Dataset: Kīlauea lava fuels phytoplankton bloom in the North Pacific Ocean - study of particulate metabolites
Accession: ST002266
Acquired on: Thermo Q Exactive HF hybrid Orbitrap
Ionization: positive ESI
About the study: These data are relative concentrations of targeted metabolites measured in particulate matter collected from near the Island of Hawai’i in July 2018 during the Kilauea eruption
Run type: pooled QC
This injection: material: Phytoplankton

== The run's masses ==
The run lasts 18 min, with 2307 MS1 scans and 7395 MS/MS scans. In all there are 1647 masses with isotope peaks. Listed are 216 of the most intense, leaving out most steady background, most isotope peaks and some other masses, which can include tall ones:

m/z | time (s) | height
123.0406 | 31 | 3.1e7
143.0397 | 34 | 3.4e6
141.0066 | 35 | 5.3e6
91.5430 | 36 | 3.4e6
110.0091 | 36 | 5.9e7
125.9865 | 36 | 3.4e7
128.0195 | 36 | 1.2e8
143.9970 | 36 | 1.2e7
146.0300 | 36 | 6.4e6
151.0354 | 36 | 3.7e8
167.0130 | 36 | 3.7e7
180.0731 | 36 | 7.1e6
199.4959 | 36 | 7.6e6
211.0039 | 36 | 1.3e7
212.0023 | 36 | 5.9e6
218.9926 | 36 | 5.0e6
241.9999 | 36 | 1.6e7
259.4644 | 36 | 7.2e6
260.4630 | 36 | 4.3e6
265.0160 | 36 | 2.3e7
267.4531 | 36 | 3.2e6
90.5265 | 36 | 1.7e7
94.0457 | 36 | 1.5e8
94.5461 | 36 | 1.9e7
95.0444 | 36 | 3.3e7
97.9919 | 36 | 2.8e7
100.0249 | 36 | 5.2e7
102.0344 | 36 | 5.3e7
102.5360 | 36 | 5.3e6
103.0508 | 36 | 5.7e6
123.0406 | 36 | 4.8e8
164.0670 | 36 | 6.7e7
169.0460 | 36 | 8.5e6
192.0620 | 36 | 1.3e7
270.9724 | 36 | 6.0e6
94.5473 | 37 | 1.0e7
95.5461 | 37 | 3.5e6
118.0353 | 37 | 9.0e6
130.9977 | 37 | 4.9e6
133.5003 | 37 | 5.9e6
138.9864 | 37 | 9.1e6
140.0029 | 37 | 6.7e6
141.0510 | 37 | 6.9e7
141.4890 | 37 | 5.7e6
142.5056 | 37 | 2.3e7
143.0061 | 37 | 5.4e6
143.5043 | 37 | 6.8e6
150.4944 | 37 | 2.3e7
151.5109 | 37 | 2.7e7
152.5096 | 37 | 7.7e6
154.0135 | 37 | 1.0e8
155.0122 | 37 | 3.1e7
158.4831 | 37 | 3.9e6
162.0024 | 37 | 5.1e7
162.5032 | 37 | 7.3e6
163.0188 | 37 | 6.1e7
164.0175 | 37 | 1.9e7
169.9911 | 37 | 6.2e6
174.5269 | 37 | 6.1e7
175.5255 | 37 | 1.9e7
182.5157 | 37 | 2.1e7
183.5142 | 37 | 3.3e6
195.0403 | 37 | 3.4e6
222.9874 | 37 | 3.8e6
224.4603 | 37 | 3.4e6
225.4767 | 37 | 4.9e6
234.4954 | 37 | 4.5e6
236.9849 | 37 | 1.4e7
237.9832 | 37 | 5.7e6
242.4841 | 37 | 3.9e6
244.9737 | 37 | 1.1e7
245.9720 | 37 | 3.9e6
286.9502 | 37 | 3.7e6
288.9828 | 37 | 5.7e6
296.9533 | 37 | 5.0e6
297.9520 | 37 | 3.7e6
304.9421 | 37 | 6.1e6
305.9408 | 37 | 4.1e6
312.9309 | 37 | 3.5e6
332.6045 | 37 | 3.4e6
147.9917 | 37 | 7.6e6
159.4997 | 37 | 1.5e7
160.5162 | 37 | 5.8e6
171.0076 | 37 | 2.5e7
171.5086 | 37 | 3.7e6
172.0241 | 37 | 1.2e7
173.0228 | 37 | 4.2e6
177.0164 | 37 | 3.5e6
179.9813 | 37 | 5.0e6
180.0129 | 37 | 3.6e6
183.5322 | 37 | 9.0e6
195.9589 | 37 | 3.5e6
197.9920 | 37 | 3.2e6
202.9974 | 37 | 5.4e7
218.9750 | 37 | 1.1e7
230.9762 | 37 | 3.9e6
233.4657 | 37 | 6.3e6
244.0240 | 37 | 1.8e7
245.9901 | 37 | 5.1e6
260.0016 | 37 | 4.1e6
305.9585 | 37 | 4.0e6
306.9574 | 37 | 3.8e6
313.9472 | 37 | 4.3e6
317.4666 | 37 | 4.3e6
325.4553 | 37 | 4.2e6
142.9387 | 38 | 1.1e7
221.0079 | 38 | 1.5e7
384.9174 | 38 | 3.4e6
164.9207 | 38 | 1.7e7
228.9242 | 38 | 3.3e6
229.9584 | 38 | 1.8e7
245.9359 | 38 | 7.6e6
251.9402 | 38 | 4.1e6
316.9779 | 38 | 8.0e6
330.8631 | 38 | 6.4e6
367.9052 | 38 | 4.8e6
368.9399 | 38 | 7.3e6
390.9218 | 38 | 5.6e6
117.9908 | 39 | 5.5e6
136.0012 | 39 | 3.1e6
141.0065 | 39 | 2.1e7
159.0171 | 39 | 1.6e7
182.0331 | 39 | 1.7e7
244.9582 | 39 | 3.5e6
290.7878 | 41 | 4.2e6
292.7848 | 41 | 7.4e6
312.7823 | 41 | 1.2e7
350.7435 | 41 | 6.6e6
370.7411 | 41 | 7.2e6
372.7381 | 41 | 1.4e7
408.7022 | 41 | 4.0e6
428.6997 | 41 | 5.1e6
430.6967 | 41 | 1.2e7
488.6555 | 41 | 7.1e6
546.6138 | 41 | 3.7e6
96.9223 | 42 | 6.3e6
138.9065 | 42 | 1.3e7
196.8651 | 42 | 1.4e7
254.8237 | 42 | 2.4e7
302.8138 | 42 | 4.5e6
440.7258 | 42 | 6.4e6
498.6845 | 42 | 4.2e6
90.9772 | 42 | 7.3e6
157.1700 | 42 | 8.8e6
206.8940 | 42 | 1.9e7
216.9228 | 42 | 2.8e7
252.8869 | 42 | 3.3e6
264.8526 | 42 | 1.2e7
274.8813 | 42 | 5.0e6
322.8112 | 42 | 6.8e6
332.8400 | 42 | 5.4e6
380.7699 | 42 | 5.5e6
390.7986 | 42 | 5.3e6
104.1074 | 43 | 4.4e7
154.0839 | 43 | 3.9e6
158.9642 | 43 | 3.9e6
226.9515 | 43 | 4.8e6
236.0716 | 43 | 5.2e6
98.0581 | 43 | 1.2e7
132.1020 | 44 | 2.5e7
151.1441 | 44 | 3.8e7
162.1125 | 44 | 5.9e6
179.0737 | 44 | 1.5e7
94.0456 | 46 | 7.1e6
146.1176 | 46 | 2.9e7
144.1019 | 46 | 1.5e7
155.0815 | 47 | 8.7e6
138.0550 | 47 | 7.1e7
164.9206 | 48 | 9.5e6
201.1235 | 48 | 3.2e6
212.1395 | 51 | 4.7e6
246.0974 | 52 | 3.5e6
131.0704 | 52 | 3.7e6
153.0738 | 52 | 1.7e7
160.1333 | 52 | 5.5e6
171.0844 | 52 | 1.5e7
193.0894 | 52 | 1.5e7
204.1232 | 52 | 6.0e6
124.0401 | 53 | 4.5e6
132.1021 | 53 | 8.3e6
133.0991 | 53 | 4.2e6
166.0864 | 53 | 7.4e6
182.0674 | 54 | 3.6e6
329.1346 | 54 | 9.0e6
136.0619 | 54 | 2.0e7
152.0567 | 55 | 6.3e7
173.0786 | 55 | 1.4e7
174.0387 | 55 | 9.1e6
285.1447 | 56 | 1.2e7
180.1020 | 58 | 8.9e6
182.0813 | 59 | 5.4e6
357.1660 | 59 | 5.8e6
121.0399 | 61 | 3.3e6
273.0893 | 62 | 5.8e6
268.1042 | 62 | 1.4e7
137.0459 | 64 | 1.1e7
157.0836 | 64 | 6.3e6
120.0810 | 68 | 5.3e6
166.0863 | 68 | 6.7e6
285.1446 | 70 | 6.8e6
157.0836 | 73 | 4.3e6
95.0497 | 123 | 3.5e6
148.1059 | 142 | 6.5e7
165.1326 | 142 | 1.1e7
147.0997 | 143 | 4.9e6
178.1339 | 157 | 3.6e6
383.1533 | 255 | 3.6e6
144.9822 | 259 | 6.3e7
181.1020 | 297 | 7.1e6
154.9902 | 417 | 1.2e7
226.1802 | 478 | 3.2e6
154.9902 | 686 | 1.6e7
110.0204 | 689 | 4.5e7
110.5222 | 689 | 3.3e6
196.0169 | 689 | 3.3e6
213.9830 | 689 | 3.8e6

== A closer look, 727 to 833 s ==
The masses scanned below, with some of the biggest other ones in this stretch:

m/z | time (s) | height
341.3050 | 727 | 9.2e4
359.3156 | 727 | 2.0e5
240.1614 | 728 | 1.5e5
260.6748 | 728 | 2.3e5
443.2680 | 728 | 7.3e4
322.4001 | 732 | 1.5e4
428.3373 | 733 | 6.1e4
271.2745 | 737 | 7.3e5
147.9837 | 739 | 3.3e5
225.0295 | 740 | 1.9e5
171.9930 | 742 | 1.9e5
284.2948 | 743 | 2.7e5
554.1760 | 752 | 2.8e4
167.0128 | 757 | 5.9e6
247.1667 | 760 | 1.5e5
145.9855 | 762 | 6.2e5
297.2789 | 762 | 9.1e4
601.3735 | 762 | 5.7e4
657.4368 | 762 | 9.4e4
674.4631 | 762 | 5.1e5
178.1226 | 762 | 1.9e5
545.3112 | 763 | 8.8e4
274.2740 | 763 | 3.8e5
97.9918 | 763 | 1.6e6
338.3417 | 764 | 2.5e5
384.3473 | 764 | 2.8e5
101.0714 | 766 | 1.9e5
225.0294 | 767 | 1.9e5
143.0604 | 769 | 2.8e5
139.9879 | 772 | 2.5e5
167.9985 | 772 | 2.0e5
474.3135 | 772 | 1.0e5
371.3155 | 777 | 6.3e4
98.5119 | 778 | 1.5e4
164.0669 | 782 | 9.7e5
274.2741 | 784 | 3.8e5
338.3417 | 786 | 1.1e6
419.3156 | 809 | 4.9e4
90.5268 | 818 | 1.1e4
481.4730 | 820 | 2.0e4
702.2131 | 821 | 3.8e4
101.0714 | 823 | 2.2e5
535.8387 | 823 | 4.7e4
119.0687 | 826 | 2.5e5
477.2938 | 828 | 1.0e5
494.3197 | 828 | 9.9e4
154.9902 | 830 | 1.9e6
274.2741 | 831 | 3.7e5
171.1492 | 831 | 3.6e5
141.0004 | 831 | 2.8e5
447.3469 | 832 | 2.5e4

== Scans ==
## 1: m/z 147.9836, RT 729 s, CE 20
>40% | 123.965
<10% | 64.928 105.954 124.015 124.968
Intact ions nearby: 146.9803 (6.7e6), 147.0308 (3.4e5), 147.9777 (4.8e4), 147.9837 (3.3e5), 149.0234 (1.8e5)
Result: Likely inorganic or metal-containing ion.

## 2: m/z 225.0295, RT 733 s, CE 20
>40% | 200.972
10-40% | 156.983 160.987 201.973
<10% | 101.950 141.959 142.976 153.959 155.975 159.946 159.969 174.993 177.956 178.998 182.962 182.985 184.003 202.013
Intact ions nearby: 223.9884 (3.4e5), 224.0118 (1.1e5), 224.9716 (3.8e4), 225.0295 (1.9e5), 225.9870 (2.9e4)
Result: Likely inorganic or metal-containing ion.

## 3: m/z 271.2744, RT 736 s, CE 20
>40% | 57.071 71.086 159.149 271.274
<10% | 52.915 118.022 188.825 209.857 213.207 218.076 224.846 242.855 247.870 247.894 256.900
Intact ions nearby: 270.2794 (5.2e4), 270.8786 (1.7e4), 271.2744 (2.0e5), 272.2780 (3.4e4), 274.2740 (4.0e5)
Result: Ion C16H35N2O+, likely [M+H]+ of C16H34N2O; structure open. Class: Organonitrogen compounds.
Assigned peaks: 271.274 C16H35N2O+ precursor; 159.149 C8H19N2O+; 71.086 C5H11+; 57.071 C4H9+
Candidates for C16H34N2O [M+H]+, with the chance of each: N,N-dioctylnitrous amide, CCCCCCCCN(CCCCCCCC)N=O (0.39); N,N-bis(2-ethylhexyl)nitrous amide, CCCCC(CC)CN(CC(CC)CCCC)N=O (0.11); not listed (0.50)

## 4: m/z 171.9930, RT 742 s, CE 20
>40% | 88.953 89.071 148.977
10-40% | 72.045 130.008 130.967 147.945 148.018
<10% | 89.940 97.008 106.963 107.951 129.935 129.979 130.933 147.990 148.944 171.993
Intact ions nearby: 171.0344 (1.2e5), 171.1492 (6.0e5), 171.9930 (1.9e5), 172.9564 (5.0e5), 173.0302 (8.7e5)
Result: Probably not a sample metabolite as such: iron adduct ion, FeC4H8N2O2+.

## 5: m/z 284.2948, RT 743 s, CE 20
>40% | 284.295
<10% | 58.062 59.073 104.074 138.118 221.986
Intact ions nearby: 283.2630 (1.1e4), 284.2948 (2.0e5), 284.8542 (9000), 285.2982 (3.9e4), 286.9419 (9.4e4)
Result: Ion formula probably C18H38NO+.

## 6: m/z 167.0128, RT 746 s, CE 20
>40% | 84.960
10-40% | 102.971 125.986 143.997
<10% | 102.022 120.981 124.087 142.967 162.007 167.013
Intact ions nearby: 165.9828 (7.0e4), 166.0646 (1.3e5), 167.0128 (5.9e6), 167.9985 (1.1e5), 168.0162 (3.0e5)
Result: Likely inorganic or metal-containing ion.

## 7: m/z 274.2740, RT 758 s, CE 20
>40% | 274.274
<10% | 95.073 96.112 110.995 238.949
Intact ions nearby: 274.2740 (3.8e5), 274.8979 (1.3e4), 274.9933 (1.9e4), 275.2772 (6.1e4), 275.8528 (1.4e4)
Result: Ion formula probably C16H36NO2+.

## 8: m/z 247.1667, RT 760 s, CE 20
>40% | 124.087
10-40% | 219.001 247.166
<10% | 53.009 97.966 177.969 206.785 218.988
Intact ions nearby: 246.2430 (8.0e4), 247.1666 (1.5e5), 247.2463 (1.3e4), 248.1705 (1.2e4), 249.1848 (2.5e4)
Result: Ion formula C12H19N6+; adduct and structure open. This scan alone may not settle the call.
Assigned peaks: 247.166 C12H19N6+ precursor; 124.087 C6H10N3+

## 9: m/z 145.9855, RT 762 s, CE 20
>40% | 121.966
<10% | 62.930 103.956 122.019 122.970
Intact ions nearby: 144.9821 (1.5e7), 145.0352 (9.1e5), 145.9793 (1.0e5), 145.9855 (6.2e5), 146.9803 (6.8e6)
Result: Likely inorganic or metal-containing ion.

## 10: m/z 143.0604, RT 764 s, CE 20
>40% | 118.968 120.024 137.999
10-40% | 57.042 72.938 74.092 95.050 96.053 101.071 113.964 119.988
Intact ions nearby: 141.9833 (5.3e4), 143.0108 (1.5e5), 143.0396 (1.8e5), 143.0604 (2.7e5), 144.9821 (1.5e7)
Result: No formula scored well. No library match. The spectrum may be mixed.

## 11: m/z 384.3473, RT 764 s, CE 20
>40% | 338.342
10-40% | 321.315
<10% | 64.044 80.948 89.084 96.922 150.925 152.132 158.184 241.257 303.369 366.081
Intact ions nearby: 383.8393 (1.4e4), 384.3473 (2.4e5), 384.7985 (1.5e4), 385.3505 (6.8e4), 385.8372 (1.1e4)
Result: Ion formula C23H46NO3+; adduct and structure open.
Assigned peaks: 338.342 C22H44NO+ (loss of CH2O2); 321.315 C22H41O+ (loss of CH5NO2)

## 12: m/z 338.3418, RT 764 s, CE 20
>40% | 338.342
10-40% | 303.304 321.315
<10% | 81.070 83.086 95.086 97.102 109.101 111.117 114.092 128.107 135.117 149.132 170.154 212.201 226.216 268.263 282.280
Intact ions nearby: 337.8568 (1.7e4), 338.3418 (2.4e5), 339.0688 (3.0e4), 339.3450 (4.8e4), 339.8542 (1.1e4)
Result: Appears at about the same time as scan 11, whose fragments include this mass, so it may be a piece formed before the scan. Without that clue: Tentatively the lipid FA 22:1 amide (C22H43NO, [M+H]+).
Assigned peaks: 338.342 C22H44NO+ precursor; 321.315 C22H41O+ (loss of NH3); 282.280 C18H36NO+ (loss of C4H8); 226.216 C14H28NO+; 212.201 C13H26NO+; 170.154 C10H20NO+; 149.132 C11H17+; 135.117 C10H15+; 128.107 C7H14NO+; 114.092 C6H12NO+; 111.117 C8H15+; 109.101 C8H13+; 97.102 C7H13+; 95.086 C7H11+; 83.086 C6H11+; 81.070 C6H9+

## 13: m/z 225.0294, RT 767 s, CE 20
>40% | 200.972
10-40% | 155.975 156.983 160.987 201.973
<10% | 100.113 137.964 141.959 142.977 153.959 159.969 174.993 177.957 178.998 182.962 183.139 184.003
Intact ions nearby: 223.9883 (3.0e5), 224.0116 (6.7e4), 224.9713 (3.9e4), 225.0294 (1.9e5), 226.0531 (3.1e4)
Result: Likely inorganic or metal-containing ion.

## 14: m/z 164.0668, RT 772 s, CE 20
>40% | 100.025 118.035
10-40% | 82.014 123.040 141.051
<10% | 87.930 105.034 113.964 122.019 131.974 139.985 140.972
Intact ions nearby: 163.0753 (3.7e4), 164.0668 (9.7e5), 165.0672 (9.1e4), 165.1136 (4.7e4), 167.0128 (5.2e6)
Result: Probably not a sample metabolite as such: magnesium adduct ion, MgC6H10N3O+.

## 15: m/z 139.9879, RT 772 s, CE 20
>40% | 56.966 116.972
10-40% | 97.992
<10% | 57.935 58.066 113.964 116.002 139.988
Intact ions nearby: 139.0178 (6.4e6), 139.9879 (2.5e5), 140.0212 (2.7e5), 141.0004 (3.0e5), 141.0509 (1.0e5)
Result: Likely inorganic or metal-containing ion. The spectrum may be mixed.

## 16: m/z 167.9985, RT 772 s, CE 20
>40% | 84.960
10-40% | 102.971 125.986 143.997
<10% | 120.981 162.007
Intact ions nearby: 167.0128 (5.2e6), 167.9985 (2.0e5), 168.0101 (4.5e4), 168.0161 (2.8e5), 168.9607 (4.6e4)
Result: Likely inorganic or metal-containing ion. The spectrum may be mixed.

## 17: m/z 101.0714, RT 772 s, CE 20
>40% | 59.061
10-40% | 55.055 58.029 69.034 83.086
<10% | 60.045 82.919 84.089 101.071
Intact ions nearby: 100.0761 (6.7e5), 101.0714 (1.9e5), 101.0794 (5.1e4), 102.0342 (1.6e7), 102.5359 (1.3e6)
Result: Ion C4H9N2O+, likely [M+H]+ of C4H8N2O; structure open.
Assigned peaks: 101.071 C4H9N2O+ precursor; 60.045 C2H6NO+ (loss of C2H3N); 59.061 C2H7N2+ (loss of C2H2O); 58.029 C2H4NO+ (loss of C2H5N)
Candidates for C4H8N2O [M+H]+, with the chance of each: CC(=O)N(C)C=N (in silico) (0.20); not listed (0.80)

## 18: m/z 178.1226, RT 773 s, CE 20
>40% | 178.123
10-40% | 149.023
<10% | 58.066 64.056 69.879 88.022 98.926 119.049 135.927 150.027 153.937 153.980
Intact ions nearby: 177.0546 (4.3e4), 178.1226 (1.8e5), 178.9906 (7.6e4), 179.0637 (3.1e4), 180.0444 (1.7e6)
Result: Ion formula probably C11H16NO+.

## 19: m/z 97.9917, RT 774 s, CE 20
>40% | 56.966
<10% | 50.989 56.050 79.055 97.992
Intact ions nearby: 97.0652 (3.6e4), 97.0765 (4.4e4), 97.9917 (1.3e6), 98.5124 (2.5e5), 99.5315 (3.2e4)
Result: Likely inorganic or metal-containing ion. This scan alone may not settle the call.

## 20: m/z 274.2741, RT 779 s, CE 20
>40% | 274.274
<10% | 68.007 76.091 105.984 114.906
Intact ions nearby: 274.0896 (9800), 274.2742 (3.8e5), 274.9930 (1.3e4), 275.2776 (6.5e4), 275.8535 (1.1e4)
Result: Ion formula C16H36NO2+; adduct and structure open.

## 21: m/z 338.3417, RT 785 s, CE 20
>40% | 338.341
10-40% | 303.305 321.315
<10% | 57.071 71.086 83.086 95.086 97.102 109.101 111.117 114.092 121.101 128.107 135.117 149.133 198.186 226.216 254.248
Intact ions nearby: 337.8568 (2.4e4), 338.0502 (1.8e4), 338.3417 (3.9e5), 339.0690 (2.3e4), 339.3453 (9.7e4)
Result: [M+H]+ of C22H43NO. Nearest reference: FA 22:1 amide; the fit is partial. (fatty acid amide).
Assigned peaks: 338.341 C22H44NO+ precursor; 321.315 C22H41O+ (loss of NH3); 303.305 C22H39+ (loss of H2O + NH3); 254.248 C16H32NO+ (loss of C6H12); 198.186 C12H24NO+; 149.133 C11H17+; 135.117 C10H15+; 128.107 C7H14NO+; 121.101 C9H13+; 114.092 C6H12NO+; 111.117 C8H15+; 109.101 C8H13+; 97.102 C7H13+; 95.086 C7H11+; 83.086 C6H11+

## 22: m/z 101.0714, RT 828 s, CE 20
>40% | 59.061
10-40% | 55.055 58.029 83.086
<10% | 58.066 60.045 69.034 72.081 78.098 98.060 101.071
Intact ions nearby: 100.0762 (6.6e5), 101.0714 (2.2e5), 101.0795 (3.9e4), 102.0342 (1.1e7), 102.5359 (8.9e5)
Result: Ion C4H9N2O+, likely [M+H]+ of C4H8N2O; structure open. Class: Carboxylic acids and derivatives.
Assigned peaks: 101.071 C4H9N2O+ precursor; 60.045 C2H6NO+ (loss of C2H3N); 59.061 C2H7N2+ (loss of C2H2O); 58.029 C2H4NO+ (loss of C2H5N)
Candidates for C4H8N2O [M+H]+, with the chance of each: CC(=O)N(C)C=N (in silico) (0.20); not listed (0.80)

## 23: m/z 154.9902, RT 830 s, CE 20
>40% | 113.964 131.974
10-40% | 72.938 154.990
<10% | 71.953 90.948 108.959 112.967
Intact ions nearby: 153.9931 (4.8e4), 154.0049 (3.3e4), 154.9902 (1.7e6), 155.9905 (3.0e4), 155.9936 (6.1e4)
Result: Likely inorganic or metal-containing ion.

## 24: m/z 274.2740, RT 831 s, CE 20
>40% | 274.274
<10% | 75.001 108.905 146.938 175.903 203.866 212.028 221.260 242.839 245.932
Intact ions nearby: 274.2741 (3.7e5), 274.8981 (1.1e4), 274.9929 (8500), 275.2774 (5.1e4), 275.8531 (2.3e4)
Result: Ion formula probably C16H36NO2+.

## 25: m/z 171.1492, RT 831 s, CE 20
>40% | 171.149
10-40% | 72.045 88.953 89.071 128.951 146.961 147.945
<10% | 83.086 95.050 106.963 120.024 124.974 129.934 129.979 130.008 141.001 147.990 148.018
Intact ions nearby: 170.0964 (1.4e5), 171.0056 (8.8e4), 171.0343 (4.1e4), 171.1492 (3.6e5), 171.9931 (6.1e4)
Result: Ion formula C9H19N2O+; adduct and structure open. This scan alone may not settle the call.

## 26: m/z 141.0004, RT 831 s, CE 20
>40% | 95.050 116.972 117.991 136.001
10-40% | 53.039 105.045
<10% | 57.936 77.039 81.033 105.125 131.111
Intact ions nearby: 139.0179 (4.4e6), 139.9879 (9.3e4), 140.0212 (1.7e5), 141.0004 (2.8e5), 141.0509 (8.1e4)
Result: Ion formula C6H5O2S+; adduct and structure open. Some main peaks are unassigned, so the spectrum may be mixed.

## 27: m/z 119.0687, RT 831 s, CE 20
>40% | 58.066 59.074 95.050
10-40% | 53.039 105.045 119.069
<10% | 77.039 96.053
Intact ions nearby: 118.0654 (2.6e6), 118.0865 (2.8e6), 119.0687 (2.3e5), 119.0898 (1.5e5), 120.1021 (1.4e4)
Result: Ion formula probably C8H8N+. The selected precursor is its M+1 isotope peak.

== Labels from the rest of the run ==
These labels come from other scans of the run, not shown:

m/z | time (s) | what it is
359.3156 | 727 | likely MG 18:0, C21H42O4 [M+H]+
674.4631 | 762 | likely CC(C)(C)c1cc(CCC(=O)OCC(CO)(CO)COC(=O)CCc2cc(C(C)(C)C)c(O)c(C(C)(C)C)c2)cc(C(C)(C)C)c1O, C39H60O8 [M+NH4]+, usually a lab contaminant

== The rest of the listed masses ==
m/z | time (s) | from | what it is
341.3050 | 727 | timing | probably [M+H-H2O]+ of the molecule that gives 359.3156 (likely MG 18:0)
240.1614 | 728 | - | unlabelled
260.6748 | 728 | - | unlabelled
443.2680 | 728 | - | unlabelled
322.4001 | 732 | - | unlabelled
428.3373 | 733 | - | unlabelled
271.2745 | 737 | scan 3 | probably C16H34N2O [M+H]+
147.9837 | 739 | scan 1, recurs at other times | probably an inorganic or metal-containing ion (perhaps background, or a peak's tail)
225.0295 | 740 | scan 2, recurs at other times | probably an inorganic or metal-containing ion (perhaps background, or a peak's tail)
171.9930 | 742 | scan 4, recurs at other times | probably an iron adduct ion (perhaps background, or a peak's tail)
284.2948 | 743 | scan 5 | tentatively C18H38NO+
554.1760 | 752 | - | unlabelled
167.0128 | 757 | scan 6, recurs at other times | probably an inorganic or metal-containing ion (perhaps background, or a peak's tail)
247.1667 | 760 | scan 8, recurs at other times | probably C12H19N6+ (perhaps background, or a peak's tail)
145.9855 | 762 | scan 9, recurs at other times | probably an inorganic or metal-containing ion (perhaps background, or a peak's tail)
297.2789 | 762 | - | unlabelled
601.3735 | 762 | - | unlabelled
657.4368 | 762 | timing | probably [M+H]+ of the molecule that gives 674.4631 (C39H60O8), usually a lab contaminant
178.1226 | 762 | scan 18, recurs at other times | tentatively C11H16NO+ (perhaps background, or a peak's tail)
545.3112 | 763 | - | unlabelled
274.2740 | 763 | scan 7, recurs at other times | tentatively C16H36NO2+ (perhaps background, or a peak's tail)
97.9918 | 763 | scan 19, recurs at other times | probably an inorganic or metal-containing ion (perhaps background, or a peak's tail)
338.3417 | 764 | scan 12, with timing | tentatively FA 22:1 amide, C22H43NO [M+H]+, usually a lab contaminant, though it may just be an in-source fragment of the molecule that gives 384.3473 (C23H46NO3+)
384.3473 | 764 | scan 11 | C23H46NO3+
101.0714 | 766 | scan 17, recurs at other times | probably C4H8N2O [M+H]+ (perhaps background, or a peak's tail)
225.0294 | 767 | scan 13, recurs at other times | probably an inorganic or metal-containing ion (perhaps background, or a peak's tail)
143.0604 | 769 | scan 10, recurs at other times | unlabelled (perhaps background, or a peak's tail)
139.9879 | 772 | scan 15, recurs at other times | probably an inorganic or metal-containing ion (perhaps background, or a peak's tail)
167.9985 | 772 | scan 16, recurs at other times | probably an inorganic or metal-containing ion (perhaps background, or a peak's tail)
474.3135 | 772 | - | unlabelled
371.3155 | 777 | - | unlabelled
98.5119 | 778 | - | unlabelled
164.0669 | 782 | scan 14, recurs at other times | probably a magnesium adduct ion (perhaps background, or a peak's tail)
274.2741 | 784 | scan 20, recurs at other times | probably C16H36NO2+ (perhaps background, or a peak's tail)
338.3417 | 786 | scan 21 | tentatively FA 22:1 amide or an isomer, C22H43NO [M+H]+, usually a lab contaminant
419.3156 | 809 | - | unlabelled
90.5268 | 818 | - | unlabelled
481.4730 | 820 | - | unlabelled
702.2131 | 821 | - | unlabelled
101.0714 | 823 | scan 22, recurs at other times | probably C4H8N2O [M+H]+ (perhaps background, or a peak's tail)
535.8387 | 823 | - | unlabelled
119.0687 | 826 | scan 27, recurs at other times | perhaps an isotope peak of C8H8N+ (perhaps background, or a peak's tail)
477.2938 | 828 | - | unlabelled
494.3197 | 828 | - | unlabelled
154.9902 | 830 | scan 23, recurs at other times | probably an inorganic or metal-containing ion (perhaps background, or a peak's tail)
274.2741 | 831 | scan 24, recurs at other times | tentatively C16H36NO2+ (perhaps background, or a peak's tail)
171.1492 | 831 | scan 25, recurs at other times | probably C9H19N2O+ (perhaps background, or a peak's tail)
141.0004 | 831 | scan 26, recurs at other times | probably C6H5O2S+ (the spectrum may be mixed) (perhaps background, or a peak's tail)
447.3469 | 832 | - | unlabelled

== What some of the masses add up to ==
- At 727 s, 2 masses probably come from one molecule, likely MG 18:0 (C21H42O4): 359.3156 [M+H]+ and 341.3050 [M+H-H2O]+.
- At 762 s, 2 masses probably come from one molecule, likely CC(C)(C)c1cc(CCC(=O)OCC(CO)(CO)COC(=O)CCc2cc(C(C)(C)C)c(O)c(C(C)(C)C)c2)cc(C(C)(C)C)c1O (C39H60O8), usually a lab contaminant: 674.4631 [M+NH4]+ and 657.4368 [M+H]+.